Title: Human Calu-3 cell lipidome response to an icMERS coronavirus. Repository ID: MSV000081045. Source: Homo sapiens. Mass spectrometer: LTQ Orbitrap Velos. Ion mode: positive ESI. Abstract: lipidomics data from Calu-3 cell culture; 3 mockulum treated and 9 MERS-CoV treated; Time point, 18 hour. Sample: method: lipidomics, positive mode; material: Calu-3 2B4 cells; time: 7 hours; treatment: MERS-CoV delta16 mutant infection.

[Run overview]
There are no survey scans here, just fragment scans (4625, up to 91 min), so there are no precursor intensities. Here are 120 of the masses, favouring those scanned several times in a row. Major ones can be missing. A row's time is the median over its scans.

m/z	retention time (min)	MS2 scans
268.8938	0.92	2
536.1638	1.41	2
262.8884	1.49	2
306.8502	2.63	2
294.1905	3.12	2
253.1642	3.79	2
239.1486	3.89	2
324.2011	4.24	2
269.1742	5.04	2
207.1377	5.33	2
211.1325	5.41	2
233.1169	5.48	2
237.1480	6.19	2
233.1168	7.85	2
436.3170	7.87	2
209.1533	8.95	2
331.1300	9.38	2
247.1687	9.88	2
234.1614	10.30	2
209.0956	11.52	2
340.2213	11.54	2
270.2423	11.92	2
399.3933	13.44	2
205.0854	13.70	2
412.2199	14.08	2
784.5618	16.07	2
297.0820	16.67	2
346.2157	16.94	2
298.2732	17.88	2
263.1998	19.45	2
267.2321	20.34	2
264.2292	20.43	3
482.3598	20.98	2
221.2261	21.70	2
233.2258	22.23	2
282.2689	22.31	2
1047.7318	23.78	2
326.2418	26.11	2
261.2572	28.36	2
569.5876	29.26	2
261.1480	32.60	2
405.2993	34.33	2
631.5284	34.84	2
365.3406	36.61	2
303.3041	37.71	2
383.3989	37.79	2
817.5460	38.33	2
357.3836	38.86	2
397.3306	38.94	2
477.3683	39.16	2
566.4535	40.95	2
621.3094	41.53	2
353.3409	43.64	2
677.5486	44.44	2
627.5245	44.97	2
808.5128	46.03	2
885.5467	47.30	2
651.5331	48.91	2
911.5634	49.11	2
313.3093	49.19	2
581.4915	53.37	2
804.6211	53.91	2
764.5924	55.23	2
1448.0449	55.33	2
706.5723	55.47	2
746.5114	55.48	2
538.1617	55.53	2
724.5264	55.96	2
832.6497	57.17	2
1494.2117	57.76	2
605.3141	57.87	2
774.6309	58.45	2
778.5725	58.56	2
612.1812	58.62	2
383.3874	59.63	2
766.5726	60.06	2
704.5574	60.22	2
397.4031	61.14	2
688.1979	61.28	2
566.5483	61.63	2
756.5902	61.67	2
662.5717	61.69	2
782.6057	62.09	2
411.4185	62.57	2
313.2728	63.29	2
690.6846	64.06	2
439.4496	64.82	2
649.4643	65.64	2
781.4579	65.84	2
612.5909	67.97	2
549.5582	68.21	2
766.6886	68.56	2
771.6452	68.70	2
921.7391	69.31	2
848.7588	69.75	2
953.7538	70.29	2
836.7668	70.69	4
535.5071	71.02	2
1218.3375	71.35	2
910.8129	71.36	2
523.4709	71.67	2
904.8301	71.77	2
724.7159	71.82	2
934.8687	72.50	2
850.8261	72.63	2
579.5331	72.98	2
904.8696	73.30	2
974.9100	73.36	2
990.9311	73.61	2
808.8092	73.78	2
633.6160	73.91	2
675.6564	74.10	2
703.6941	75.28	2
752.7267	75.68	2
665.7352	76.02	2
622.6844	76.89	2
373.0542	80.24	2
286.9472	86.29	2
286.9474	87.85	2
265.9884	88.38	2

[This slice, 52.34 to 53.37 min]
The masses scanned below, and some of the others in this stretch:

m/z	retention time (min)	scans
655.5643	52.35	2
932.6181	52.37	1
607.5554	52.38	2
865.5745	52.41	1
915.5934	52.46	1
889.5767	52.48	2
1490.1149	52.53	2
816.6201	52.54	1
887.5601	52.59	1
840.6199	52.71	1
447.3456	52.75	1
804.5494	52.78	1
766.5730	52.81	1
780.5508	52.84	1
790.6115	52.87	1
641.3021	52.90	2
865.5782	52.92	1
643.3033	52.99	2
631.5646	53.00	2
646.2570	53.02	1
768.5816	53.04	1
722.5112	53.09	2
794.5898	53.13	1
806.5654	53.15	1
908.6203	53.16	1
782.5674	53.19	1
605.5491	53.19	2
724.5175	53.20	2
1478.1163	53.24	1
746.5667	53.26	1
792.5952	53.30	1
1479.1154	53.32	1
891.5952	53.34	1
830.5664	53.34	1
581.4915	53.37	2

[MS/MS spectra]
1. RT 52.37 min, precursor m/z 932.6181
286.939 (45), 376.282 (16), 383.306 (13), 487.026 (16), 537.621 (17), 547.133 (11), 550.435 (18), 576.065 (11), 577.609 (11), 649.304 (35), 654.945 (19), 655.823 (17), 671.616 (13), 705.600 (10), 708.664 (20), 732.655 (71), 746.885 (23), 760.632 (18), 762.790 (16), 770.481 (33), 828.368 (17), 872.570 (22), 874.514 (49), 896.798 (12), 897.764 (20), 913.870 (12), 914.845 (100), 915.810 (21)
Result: Best ion formula, uncertain: C49H91NO13P+. This scan alone may not settle the call. Much of the strong signal is not assigned to this ion.

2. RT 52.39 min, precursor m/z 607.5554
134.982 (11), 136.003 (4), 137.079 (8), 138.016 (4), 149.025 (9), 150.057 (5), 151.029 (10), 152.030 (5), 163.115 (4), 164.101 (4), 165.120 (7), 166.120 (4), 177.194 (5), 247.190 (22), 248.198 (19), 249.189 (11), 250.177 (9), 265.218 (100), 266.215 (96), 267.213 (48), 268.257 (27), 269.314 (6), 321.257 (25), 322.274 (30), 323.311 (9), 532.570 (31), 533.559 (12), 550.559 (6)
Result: Best ion formula, uncertain: C39H73O4+. The selected precursor is its M+2 isotope peak.

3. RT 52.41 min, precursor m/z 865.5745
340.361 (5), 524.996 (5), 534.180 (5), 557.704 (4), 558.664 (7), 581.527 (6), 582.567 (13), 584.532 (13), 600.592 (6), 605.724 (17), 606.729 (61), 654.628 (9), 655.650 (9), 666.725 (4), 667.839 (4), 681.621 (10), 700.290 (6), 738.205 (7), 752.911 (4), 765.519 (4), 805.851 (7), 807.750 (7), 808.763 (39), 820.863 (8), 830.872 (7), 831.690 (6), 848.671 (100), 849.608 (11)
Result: Best ion formula, uncertain: C45H86O13P+. Another ion of the same compound would help confirm this. Much of the strong signal is not assigned to this ion.

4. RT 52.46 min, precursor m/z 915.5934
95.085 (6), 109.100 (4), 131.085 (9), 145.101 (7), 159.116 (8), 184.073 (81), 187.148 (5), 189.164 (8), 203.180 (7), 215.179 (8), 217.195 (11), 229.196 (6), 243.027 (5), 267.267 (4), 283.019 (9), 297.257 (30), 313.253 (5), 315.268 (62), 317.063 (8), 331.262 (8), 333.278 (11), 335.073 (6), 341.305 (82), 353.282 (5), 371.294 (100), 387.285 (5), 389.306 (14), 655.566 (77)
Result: Small ions: 159.116 C12H15+, 145.101 C11H13+, 131.085 C10H11+, 95.085 C7H11+. No confident formula. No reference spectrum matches.

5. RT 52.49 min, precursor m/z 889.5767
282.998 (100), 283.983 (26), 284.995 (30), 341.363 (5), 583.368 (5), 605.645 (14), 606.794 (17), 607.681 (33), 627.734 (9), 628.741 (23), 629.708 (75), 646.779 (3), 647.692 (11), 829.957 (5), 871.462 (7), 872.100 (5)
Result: Best ion formula, uncertain: C47H86O13P+. Another ion of the same compound would help confirm this. Much of the strong signal is not assigned to this ion.

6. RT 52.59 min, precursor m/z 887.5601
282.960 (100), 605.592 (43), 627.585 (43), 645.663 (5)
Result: Likely the lipid PI 36:1 (C45H85O13P, [M+Na]+). This scan alone may not settle the call. Confidence 0.74.

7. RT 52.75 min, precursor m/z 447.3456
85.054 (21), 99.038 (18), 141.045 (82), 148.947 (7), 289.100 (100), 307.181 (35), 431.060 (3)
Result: Best ion formula, uncertain: C28H47O4+. This scan alone may not settle the call. Much of the strong signal is not assigned to this ion.

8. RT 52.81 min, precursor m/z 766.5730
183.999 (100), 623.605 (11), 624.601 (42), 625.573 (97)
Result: Best ion formula, uncertain: C44H81NO7P+.

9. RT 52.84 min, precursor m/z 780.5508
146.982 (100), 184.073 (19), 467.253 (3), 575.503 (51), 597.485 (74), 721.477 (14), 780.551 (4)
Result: Losses from the precursor: C3H9N to 721.477. Ion C42H80NNaO8P+, likely [M+Na]+ of C42H80NO8P; structure open. Confidence 0.83. Class: Glycerophospholipids.

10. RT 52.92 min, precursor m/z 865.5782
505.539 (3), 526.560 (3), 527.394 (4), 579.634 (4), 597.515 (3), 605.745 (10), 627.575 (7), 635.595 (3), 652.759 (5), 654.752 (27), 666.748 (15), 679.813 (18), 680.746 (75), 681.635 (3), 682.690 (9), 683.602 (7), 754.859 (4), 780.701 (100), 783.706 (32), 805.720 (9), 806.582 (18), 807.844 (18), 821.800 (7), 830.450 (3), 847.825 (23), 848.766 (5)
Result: Best ion formula, uncertain: C45H86O13P+. Another ion of the same compound would help confirm this. Much of the strong signal is not assigned to this ion.

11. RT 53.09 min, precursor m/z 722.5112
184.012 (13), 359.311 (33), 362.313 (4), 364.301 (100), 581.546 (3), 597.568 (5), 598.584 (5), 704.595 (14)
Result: Composition C41H73NO7P+; not identified further. Confidence 0.98. Class: Glycerophospholipids. This scan alone may not settle the call.

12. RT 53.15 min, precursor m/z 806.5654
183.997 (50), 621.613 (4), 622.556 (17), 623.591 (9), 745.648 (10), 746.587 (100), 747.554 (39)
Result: Best ion formula, uncertain: C46H81NO8P+. This scan alone may not settle the call. Confidence 0.56.

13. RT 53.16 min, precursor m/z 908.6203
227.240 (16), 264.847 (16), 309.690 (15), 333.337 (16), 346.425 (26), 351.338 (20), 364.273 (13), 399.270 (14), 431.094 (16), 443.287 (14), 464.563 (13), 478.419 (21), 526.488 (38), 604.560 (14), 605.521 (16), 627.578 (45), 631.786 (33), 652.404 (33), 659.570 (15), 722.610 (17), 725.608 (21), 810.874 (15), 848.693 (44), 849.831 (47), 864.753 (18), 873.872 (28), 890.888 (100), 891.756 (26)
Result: Best ion formula, uncertain: C47H91NO13P+. Another ion of the same compound would help confirm this. Much of the strong signal is not assigned to this ion.

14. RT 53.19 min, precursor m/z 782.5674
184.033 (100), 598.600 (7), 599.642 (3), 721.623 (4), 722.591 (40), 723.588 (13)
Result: Best ion formula, uncertain: C44H81NO8P+. This scan alone may not settle the call.

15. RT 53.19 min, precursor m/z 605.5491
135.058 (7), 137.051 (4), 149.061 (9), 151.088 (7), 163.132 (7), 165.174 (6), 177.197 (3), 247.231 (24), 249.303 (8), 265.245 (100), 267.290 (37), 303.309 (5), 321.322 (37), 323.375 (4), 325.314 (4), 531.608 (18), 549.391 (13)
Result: Best ion formula, uncertain: C39H73O4+. Much of the strong signal is not assigned to this ion.

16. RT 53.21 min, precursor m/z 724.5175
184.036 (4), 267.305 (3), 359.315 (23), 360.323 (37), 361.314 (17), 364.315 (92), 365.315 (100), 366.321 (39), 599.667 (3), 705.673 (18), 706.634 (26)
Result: Best ion formula, uncertain: C41H73NO7P+. The selected precursor is its M+2 isotope peak.

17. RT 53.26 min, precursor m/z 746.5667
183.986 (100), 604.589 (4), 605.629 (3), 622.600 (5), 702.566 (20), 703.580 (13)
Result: Best ion formula, uncertain: C41H81NO8P+. This scan alone may not settle the call.

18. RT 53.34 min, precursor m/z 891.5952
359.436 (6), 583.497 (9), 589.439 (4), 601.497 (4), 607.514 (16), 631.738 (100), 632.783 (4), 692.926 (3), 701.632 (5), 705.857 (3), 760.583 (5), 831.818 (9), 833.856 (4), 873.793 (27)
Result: Best ion formula, uncertain: C47H88O13P+. This scan alone may not settle the call. Much of the strong signal is not assigned to this ion.

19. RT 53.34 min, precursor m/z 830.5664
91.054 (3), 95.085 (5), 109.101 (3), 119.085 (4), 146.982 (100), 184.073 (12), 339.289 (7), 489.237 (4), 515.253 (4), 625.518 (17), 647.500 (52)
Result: Ion C46H82NNaO8P+, likely [M+Na]+ of C46H82NO8P; structure open. Confidence 0.75. Class: Glycerophospholipids.

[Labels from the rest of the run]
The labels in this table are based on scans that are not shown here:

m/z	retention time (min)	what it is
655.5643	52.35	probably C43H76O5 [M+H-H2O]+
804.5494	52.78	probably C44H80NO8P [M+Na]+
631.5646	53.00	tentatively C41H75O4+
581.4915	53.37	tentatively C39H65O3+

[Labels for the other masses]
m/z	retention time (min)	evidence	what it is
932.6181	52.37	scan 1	tentatively C49H91NO13P+ (the spectrum may be mixed)
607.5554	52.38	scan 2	perhaps an isotope peak of C39H73O4+
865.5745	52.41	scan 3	tentatively C45H86O13P+ (the spectrum may be mixed)
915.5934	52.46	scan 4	no label
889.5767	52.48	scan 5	tentatively C47H86O13P+ (the spectrum may be mixed)
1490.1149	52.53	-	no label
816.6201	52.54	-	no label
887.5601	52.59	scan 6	likely PI 36:1, C45H85O13P [M+Na]+
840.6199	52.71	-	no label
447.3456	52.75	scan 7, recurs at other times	tentatively C28H47O4+ (the spectrum may be mixed) (perhaps background, or a peak's tail)
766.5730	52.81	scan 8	tentatively C44H81NO7P+
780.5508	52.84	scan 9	probably C42H80NO8P [M+Na]+
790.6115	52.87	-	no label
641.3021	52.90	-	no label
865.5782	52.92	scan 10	tentatively C45H86O13P+ (the spectrum may be mixed)
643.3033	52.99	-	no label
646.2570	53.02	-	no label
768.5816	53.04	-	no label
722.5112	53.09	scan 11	probably C41H73NO7P+
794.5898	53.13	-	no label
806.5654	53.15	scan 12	tentatively C46H81NO8P+
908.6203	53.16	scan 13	tentatively C47H91NO13P+ (the spectrum may be mixed)
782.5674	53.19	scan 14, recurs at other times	tentatively C44H81NO8P+ (perhaps background, or a peak's tail)
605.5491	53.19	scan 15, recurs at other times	tentatively C39H73O4+ (the spectrum may be mixed) (perhaps background, or a peak's tail)
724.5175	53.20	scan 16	perhaps an isotope peak of C41H73NO7P+
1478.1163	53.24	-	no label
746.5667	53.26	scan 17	tentatively C41H81NO8P+
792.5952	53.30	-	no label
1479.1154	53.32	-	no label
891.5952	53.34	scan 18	tentatively C47H88O13P+ (the spectrum may be mixed)
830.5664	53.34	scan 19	probably C46H82NO8P [M+Na]+